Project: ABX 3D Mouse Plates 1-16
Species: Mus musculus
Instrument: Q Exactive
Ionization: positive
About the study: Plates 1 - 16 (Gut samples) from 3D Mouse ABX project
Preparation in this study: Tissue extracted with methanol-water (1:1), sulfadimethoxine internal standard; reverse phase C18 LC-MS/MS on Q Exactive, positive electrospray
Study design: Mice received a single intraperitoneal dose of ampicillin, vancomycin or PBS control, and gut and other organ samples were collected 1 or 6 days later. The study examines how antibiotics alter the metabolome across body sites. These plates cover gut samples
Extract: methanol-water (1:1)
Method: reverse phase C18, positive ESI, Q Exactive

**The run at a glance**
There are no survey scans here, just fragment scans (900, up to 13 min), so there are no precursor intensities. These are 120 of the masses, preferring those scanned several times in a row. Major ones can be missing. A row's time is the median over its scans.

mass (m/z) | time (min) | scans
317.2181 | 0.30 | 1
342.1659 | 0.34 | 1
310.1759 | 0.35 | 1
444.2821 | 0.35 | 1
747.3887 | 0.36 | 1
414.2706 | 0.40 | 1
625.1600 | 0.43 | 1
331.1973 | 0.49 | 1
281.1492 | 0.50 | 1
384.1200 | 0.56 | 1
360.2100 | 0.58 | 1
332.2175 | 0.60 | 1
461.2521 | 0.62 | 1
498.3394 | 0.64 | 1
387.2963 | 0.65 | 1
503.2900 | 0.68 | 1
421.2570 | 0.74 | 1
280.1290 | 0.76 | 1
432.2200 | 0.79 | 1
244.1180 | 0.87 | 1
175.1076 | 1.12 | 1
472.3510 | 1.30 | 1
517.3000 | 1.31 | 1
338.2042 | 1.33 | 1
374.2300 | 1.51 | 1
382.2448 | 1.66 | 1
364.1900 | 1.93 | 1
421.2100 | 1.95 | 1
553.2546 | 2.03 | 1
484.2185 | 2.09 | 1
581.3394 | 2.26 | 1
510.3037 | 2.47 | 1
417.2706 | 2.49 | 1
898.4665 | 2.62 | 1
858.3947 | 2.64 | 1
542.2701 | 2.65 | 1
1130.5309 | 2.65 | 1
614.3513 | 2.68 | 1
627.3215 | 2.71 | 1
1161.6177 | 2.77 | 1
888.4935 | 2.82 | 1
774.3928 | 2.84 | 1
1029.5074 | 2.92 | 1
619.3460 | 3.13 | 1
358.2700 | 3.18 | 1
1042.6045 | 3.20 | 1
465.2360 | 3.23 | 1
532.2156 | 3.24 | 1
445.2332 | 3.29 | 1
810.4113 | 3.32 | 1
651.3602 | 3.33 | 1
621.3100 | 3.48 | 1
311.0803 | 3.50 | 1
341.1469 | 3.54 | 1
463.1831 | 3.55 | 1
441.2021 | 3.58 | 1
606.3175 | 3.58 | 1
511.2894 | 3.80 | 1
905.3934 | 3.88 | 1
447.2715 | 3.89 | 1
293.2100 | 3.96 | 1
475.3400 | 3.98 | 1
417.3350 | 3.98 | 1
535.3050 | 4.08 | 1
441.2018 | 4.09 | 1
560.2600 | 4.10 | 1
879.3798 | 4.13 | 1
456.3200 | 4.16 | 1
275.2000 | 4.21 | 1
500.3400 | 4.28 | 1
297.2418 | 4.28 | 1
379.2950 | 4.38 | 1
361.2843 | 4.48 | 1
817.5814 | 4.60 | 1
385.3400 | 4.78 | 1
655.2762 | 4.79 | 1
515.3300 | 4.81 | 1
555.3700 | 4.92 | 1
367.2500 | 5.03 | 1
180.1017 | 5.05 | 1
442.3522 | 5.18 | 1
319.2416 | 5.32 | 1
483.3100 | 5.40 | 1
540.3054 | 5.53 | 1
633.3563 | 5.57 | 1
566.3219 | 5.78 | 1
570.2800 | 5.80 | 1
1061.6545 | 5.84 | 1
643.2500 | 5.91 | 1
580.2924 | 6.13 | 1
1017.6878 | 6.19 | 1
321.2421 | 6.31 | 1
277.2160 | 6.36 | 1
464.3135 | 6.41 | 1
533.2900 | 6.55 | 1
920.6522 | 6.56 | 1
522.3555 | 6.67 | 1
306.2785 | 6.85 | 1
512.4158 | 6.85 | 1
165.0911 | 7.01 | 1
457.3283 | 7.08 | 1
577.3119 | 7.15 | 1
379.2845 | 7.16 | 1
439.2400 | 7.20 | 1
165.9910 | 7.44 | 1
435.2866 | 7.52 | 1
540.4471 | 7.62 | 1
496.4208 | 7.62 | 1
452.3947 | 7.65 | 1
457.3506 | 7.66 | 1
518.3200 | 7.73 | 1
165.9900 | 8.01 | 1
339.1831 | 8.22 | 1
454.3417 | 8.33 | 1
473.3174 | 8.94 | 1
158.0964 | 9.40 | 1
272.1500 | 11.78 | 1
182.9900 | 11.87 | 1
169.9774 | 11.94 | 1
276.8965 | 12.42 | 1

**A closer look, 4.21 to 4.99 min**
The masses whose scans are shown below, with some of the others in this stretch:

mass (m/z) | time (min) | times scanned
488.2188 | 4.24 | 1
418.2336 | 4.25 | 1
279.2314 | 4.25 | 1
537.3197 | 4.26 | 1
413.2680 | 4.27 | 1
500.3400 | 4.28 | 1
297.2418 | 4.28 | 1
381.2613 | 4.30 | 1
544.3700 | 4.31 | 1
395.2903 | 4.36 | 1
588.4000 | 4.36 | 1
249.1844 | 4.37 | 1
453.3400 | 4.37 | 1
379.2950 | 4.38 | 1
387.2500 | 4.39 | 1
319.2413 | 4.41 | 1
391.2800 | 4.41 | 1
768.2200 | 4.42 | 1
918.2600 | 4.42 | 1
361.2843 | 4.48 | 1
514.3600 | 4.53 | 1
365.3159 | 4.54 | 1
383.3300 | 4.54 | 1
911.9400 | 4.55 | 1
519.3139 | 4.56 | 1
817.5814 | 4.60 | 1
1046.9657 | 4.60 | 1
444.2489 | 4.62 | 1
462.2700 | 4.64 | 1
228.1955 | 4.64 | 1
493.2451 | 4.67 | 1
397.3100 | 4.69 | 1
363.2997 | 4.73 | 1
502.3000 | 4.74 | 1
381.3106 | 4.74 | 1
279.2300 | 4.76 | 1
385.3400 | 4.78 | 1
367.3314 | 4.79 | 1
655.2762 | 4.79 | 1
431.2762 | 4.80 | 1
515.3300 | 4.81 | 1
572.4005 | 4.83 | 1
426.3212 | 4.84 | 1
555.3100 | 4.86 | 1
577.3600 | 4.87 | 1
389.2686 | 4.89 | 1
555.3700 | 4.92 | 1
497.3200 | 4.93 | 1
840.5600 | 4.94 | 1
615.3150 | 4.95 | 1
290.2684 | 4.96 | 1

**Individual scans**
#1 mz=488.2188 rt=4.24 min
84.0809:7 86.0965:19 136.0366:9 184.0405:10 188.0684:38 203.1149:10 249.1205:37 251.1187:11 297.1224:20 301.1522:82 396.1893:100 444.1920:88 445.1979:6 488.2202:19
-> By mass alone: 86.0965 C5H12N+, 84.0809 C5H10N+. Possible markers: 86.0965 (leucine or isoleucine immonium).

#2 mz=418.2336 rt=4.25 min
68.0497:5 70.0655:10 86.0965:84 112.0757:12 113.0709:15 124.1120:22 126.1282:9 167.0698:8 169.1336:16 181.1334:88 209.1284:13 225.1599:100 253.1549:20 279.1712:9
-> Candidate ion formulas, none certain: C22H32N3O5+ 0.66. The first would be C22H31N3O5 as [M+H]+. Assuming C22H32N3O5+: peaks explained: 279.1712 C15H23N2O3+, 253.1549 C13H21N2O3+, 225.1599 C12H21N2O2+, 209.1284 C11H17N2O2+, 181.1334 C10H17N2O+, 169.1336 C9H17N2O+, 167.0698 C9H11O3+, 126.1282 C8H16N+, 124.1120 C8H14N+, 113.0709 C5H9N2O+, 112.0757 C6H10NO+, 86.0965 C5H12N+, 70.0655 C4H8N+, 68.0497 C4H6N+.

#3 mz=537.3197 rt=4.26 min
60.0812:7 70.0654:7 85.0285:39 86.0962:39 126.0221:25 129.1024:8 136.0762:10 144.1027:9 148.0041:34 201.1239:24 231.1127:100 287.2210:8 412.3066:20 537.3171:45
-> By mass alone: 136.0762 C8H10NO+, 129.1024 C6H13N2O+, 86.0962 C5H12N+, 85.0285 C4H5O2+, 70.0654 C4H8N+, 60.0812 C3H10N+. Possible markers: 86.0962 (leucine or isoleucine immonium), 85.0285 (the acylcarnitine marker).

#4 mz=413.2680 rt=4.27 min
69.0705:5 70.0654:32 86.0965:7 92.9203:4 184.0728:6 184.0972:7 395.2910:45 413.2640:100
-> By mass alone: 86.0965 C5H12N+, 70.0654 C4H8N+, 69.0705 C5H9+. Possible markers: 70.0654 (proline immonium).

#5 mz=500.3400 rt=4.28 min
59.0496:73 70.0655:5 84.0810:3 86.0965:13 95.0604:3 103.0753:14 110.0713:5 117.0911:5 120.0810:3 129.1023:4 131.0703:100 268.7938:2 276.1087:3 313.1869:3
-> By mass alone: 131.0703 C6H11O3+, 117.0911 C6H13O2+, 110.0713 C5H8N3+, 103.0753 C5H11O2+, 86.0965 C5H12N+, 59.0496 C3H7O+.

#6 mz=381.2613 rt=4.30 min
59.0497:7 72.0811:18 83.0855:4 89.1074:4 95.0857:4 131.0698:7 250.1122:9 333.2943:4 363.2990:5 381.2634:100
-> Tentative composition C20H38NaO5+. A better scan would help confirm this.

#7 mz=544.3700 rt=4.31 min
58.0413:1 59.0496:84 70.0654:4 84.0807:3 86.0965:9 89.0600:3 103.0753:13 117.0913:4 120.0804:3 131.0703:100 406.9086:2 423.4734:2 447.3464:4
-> Candidate ion formulas, none certain: C25H54NO11+ 0.27. By mass alone: 131.0703 C6H11O3+, 103.0753 C5H11O2+, 86.0965 C5H12N+, 59.0496 C3H7O+.

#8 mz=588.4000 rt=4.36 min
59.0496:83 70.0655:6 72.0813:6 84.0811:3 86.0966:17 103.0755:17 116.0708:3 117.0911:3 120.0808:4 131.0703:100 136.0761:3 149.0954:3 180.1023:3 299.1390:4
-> Candidate ion formulas, none certain: C29H60NNaO7P+ 0.76; C33H54N3O6+ 0.13. The first would be C29H60NO7P as [M+Na]+. Assuming C29H60NNaO7P+: fragment formulas: 131.0703 C6H11O3+, 120.0808 C8H10N+, 103.0755 C5H11O2+, 86.0966 C5H12N+, 72.0813 C4H10N+, 70.0655 C4H8N+, 59.0496 C3H7O+.

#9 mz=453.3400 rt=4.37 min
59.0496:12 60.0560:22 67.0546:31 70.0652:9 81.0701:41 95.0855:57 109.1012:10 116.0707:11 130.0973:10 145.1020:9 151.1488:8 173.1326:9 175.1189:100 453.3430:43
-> By mass alone: 173.1326 C13H17+, 151.1488 C11H19+, 130.0973 C5H12N3O+, 116.0707 C5H10NO2+, 109.1012 C8H13+, 95.0855 C7H11+, 81.0701 C6H9+, 70.0652 C4H8N+, 67.0546 C5H7+, 59.0496 C3H7O+.

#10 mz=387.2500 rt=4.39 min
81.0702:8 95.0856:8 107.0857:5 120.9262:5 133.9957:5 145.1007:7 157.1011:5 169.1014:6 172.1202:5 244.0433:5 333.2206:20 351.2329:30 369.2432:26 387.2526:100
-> Composition C22H36NaO4+; not identified further. A better scan would help confirm this.

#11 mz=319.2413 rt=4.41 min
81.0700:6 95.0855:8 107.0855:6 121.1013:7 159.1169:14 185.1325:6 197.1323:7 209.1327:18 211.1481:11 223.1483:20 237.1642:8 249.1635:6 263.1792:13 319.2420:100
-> Tentative composition C24H31+. A better scan would help confirm this. Estimated probability 0.74.
Fragment ions:
81.0700 C6H9+
95.0855 C7H11+
107.0855 C8H11+
121.1013 C9H13+ (C15H18 lost)
159.1169 C12H15+ (C12H16 lost)
185.1325 C14H17+ (C10H14 lost)
197.1323 C15H17+ (C9H14 lost)
209.1327 C16H17+ (C8H14 lost)
211.1481 C16H19+ (C8H12 lost)
223.1483 C17H19+ (C7H12 lost)
237.1642 C18H21+ (C6H10 lost)
249.1635 C19H21+ (C5H10 lost)
263.1792 C20H23+ (C4H8 lost)
319.2420 C24H31+ precursor

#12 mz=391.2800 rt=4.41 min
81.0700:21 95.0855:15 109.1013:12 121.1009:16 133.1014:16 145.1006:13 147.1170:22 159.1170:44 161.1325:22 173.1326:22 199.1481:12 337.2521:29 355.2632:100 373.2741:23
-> By mass alone: 173.1326 C13H17+, 161.1325 C12H17+, 159.1170 C12H15+, 147.1170 C11H15+, 133.1014 C10H13+, 121.1009 C9H13+, 109.1013 C8H13+, 95.0855 C7H11+, 81.0700 C6H9+.

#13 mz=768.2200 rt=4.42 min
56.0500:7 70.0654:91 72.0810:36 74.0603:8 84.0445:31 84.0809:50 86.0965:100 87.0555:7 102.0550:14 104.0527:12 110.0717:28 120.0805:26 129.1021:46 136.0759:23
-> By mass alone: 136.0759 C8H10NO+, 129.1021 C6H13N2O+, 120.0805 C8H10N+, 102.0550 C4H8NO2+, 87.0555 C3H7N2O+, 86.0965 C5H12N+, 84.0809 C5H10N+, 84.0445 C4H6NO+, 74.0603 C3H8NO+, 72.0810 C4H10N+, 70.0654 C4H8N+, 56.0500 C3H6N+. Possible markers: 136.0759 (tyrosine immonium), 120.0805 (phenylalanine immonium), 86.0965 (leucine or isoleucine immonium).

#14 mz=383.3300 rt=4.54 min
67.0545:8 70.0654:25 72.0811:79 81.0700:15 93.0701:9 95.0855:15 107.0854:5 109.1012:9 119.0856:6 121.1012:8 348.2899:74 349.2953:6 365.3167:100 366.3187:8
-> By mass alone: 121.1012 C9H13+, 119.0856 C9H11+, 109.1012 C8H13+, 107.0854 C8H11+, 95.0855 C7H11+, 93.0701 C7H9+, 81.0700 C6H9+, 72.0811 C4H10N+, 70.0654 C4H8N+, 67.0545 C5H7+. Possible markers: 70.0654 (proline immonium).

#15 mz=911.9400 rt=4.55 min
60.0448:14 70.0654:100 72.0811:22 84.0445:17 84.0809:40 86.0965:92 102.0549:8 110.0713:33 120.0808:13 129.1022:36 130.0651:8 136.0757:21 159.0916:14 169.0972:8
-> By mass alone: 169.0972 C8H13N2O2+, 159.0916 C10H11N2+, 136.0757 C8H10NO+, 130.0651 C9H8N+, 129.1022 C6H13N2O+, 120.0808 C8H10N+, 110.0713 C5H8N3+, 102.0549 C4H8NO2+, 86.0965 C5H12N+, 84.0809 C5H10N+, 84.0445 C4H6NO+, 72.0811 C4H10N+, 70.0654 C4H8N+, 60.0448 C2H6NO+. Possible markers: 136.0757 (tyrosine immonium), 110.0713 (histidine immonium), 86.0965 (leucine or isoleucine immonium).

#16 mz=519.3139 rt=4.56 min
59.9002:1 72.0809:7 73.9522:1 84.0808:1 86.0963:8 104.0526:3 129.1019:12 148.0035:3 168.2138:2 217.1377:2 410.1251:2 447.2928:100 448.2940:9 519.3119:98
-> By mass alone: 86.0963 C5H12N+, 72.0809 C4H10N+.

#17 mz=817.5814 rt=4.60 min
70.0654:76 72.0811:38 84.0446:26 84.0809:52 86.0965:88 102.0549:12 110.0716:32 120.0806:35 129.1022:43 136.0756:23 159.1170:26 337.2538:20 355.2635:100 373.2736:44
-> By mass alone: 159.1170 C12H15+, 136.0756 C8H10NO+, 129.1022 C6H13N2O+, 120.0806 C8H10N+, 110.0716 C5H8N3+, 102.0549 C4H8NO2+, 86.0965 C5H12N+, 84.0809 C5H10N+, 84.0446 C4H6NO+, 72.0811 C4H10N+, 70.0654 C4H8N+. Possible markers: 136.0756 (tyrosine immonium), 120.0806 (phenylalanine immonium), 110.0716 (histidine immonium).

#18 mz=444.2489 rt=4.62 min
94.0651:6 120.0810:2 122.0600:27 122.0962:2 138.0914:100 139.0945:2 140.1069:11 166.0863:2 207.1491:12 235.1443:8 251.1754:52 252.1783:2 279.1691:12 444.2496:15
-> By mass alone: 140.1069 C8H14NO+, 138.0914 C8H12NO+, 122.0600 C7H8NO+, 94.0651 C6H8N+.

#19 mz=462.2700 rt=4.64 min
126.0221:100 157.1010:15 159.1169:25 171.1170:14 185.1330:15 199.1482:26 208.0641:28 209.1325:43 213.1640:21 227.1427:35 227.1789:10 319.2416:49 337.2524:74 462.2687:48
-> By mass alone: 171.1170 C13H15+, 159.1169 C12H15+, 157.1010 C12H13+.

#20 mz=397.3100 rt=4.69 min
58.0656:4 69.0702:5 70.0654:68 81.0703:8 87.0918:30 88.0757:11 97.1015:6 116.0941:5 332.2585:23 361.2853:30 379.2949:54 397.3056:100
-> By mass alone: 97.1015 C7H13+, 88.0757 C4H10NO+, 87.0918 C4H11N2+, 81.0703 C6H9+, 70.0654 C4H8N+, 69.0702 C5H9+, 58.0656 C3H8N+. Possible markers: 70.0654 (proline immonium).

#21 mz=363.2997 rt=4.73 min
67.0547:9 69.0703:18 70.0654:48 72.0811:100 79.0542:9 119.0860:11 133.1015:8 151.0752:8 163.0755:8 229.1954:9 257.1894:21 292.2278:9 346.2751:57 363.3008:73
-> Ion C22H39N2O2+, likely [M+H]+ of C22H38N2O2; structure open. Estimated probability 0.77.
Fragment ions:
67.0547 C5H7+
69.0703 C5H9+
70.0654 C4H8N+
72.0811 C4H10N+
79.0542 C6H7+
119.0860 C9H11+
133.1015 C10H13+
151.0752 C9H11O2+
163.0755 C10H11O2+
229.1954 C17H25+ (C5H14N2O2 lost)
292.2278 C18H30NO2+ (C4H9N lost)
346.2751 C22H36NO2+ (NH3 lost)
363.3008 C22H39N2O2+ precursor

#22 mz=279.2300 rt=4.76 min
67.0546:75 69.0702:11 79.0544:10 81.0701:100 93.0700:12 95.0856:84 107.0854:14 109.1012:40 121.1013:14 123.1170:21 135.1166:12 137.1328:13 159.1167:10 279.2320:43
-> By mass alone: 135.1166 C10H15+, 123.1170 C9H15+, 109.1012 C8H13+, 107.0854 C8H11+, 95.0856 C7H11+, 93.0700 C7H9+, 79.0544 C6H7+, 69.0702 C5H9+, 67.0546 C5H7+.

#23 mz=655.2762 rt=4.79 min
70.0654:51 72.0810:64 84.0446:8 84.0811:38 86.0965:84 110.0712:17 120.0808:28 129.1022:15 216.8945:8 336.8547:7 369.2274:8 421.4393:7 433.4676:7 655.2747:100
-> Tentative composition C36H39N4O8+. A better scan would help confirm this. Estimated probability 0.75.
Fragment ions:
70.0654 C4H8N+
72.0810 C4H10N+
84.0446 C4H6NO+
84.0811 C5H10N+
86.0965 C5H12N+
110.0712 C5H8N3+
120.0808 C8H10N+
129.1022 C6H13N2O+
655.2747 C36H39N4O8+ precursor

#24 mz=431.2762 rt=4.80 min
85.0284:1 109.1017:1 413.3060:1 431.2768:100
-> Composition C24H40NaO5+; not identified further. Estimated probability 0.98. Likely class: Steroids and steroid derivatives. Another ion of the same compound would help confirm this.
Fragment ions:
85.0284 C4H5O2+
109.1017 C8H13+
431.2768 C24H40NaO5+ precursor

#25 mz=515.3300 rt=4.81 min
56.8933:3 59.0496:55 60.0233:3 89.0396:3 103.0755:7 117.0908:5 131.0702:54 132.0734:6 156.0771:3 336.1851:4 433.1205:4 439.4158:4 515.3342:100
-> By mass alone: 156.0771 C6H10N3O2+, 131.0702 C6H11O3+, 117.0908 C6H13O2+, 103.0755 C5H11O2+, 59.0496 C3H7O+.

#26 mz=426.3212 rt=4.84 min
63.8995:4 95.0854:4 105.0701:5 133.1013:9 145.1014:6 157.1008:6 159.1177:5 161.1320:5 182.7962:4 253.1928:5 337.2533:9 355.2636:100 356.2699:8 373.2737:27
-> [M+NH4]+ of C24H40O5; best candidate, uncertain: cholic acid, CC(CCC(=O)O)C1CCC2C3C(O)CC4CC(O)CCC4(C)C3CC(O)C12C. Estimated probability 0.61. Likely class: Steroids and steroid derivatives.
Fragment ions:
95.0854 C7H11+
105.0701 C8H9+
133.1013 C10H13+
145.1014 C11H13+
157.1008 C12H13+
159.1177 C12H15+
161.1320 C12H17+
337.2533 C24H33O+
355.2636 C24H35O2+
373.2737 C24H37O3+ (2 H2O + NH3 lost)
Possible structures for C24H40O5 [M+NH4]+ (probability):
cholic acid, CC(CCC(=O)O)C1CCC2C3C(O)CC4CC(O)CCC4(C)C3CC(O)C12C 61%
avicholic acid, CC(CCC(=O)O)C1C(O)CC2C3C(O)CC4CC(O)CCC4(C)C3CCC21C 4%
none of these 35%

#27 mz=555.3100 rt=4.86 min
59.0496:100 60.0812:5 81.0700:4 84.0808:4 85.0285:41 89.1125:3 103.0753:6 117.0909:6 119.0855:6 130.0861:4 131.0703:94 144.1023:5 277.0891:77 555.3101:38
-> Candidate ion formulas, none certain: C28H47N2O7S+ 0.19. By mass alone: 144.1023 C7H14NO2+, 131.0703 C6H11O3+, 119.0855 C9H11+, 117.0909 C6H13O2+, 103.0753 C5H11O2+, 85.0285 C4H5O2+, 60.0812 C3H10N+, 59.0496 C3H7O+. Possible markers: 85.0285 (the acylcarnitine marker).

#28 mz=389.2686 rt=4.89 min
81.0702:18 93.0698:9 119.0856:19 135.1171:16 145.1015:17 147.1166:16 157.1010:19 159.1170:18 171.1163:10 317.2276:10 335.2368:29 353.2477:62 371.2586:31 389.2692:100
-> Ion C24H37O4+, likely [M+H-2H2O]+ of C24H40O6; structure open. Estimated probability 0.81. Likely class: Steroids and steroid derivatives.
Fragment ions:
81.0702 C6H9+
93.0698 C7H9+
119.0856 C9H11+
135.1171 C10H15+
145.1015 C11H13+
147.1166 C11H15+
157.1010 C12H13+
159.1170 C12H15+
171.1163 C13H15+
317.2276 C24H29+
335.2368 C24H31O+ (3 H2O lost)
353.2477 C24H33O2+ (2 H2O lost)
371.2586 C24H35O3+ (H2O lost)
389.2692 C24H37O4+ precursor
Possible structures (probability):
3beta,7alpha,12alpha-Trihydroxychol-5-en-24-oic Acid, CC(CCC(=O)O)C1CCC2C3C(O)C=C4CC(O)CCC4(C)C3CC(O)C12C as [M+H-H2O]+ 11%
CC(CCC(=O)O)C1CCC2C3C(O)C(O)C4CC(O)CCC4(C)C3CC(O)C12C as [M+H-2H2O]+ 5%
CC(CCC(=O)O)C1CCC2C3C(=O)C(O)C4CC(O)CCC4(C)C3CCC12C as [M+H-H2O]+ 4%
none of these 80%

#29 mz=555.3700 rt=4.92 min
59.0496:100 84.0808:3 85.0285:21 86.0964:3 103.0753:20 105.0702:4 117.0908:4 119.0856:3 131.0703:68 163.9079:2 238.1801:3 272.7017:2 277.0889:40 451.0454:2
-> By mass alone: 131.0703 C6H11O3+, 103.0753 C5H11O2+, 85.0285 C4H5O2+, 59.0496 C3H7O+.

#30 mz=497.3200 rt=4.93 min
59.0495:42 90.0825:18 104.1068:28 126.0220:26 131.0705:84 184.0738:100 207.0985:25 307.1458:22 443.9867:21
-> By mass alone: 131.0705 C6H11O3+, 104.1068 C5H14NO+, 59.0495 C3H7O+. Possible markers: 104.1068 (choline).

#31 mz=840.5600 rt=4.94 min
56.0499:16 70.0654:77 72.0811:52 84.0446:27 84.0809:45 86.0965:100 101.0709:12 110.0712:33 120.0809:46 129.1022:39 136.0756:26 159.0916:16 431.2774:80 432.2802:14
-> By mass alone: 159.0916 C10H11N2+, 136.0756 C8H10NO+, 129.1022 C6H13N2O+, 120.0809 C8H10N+, 110.0712 C5H8N3+, 101.0709 C4H9N2O+, 86.0965 C5H12N+, 84.0809 C5H10N+, 84.0446 C4H6NO+, 72.0811 C4H10N+, 70.0654 C4H8N+, 56.0499 C3H6N+. Possible markers: 159.0916 (tryptophan immonium), 136.0756 (tyrosine immonium), 120.0809 (phenylalanine immonium).

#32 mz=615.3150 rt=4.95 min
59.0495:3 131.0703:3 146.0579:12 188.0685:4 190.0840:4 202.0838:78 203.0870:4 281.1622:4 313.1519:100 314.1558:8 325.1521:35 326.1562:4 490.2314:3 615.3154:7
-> Likely Urobilinogen, CCC1=C(C)C(Cc2[nH]c(Cc3[nH]c(CC4NC(=O)C(C)=C4CC)c(C)c3CCC(=O)O)c(CCC(=O)O)c2C)NC1=O (C33H44N4O6, [M+Na]+). Estimated probability 0.74. Likely class: Tetrapyrroles and derivatives.
Fragment ions:
146.0579 C7H9NNaO+
188.0685 C9H11NNaO2+
190.0840 C9H13NNaO2+
202.0838 C10H13NNaO2+
615.3154 C33H44N4NaO6+ precursor
Possible structures for C33H44N4O6 [M+Na]+ (probability):
Urobilinogen, CCC1=C(C)C(Cc2[nH]c(Cc3[nH]c(CC4NC(=O)C(C)=C4CC)c(C)c3CCC(=O)O)c(CCC(=O)O)c2C)NC1=O 74%
CCC1=C(C)C(Cc2[nH]c(Cc3[nH]c(CC4NC(=O)C(CC)=C4C)c(C)c3CCC(=O)O)c(CCC(=O)O)c2C)NC1=O 8%
none of these 18%

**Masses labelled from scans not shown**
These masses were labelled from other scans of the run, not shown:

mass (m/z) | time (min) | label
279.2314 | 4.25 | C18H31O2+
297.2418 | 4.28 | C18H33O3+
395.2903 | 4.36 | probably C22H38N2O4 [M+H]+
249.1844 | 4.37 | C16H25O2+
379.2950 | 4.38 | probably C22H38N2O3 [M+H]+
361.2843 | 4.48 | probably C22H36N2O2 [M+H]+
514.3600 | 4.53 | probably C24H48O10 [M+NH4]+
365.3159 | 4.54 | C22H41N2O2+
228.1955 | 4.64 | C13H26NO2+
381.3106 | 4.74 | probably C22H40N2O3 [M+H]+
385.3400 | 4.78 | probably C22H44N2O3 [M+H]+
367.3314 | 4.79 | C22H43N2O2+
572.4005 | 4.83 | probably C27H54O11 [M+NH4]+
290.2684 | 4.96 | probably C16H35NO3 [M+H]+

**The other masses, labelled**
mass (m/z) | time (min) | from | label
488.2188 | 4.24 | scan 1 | unknown
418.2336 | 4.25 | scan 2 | unknown
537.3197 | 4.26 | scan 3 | unknown
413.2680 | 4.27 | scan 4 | unknown
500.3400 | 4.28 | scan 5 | unknown
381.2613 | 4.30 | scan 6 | tentatively C20H38NaO5+
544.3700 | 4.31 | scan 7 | unknown
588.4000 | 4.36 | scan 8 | unknown
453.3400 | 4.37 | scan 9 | unknown
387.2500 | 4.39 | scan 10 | probably C22H36NaO4+
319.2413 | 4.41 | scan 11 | tentatively C24H31+
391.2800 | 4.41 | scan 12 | unknown
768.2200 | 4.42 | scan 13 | unknown
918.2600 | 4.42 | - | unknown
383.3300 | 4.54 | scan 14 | unknown
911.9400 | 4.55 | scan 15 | unknown
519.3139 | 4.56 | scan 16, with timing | probably [M+Na]+ of the molecule that gives 514.3600 (C24H48O10)
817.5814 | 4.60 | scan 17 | unknown
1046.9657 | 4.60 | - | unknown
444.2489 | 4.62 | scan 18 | unknown
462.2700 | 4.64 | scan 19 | unknown
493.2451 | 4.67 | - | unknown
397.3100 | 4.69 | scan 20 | unknown
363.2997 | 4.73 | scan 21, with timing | probably [M+H-H2O]+ of the molecule that gives 381.3106 (C22H40N2O3)
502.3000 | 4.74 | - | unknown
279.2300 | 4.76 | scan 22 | unknown
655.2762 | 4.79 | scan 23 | tentatively C36H39N4O8+
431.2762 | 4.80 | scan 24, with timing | probably [M+Na]+ of the molecule that gives 426.3212 (tentatively cholic acid)
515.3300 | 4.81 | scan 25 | unknown
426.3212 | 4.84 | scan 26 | tentatively cholic acid, C24H40O5 [M+NH4]+
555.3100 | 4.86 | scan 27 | unknown
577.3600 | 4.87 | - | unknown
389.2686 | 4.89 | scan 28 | probably C24H40O6 [M+H-2H2O]+
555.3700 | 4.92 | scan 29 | unknown
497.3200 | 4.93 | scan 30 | unknown
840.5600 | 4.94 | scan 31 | unknown
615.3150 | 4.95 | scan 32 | likely Urobilinogen, C33H44N4O6 [M+Na]+

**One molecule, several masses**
- At 4.53 min, 2 masses probably come from one molecule, C24H48O10: 514.3600 [M+NH4]+ and 519.3139 [M+Na]+.
- At 4.74 min, 2 masses probably come from one molecule, C22H40N2O3: 381.3106 [M+H]+ and 363.2997 [M+H-H2O]+.
- At 4.84 min, 2 masses probably come from one molecule, tentatively cholic acid (C24H40O5): 426.3212 [M+NH4]+ and 431.2762 [M+Na]+.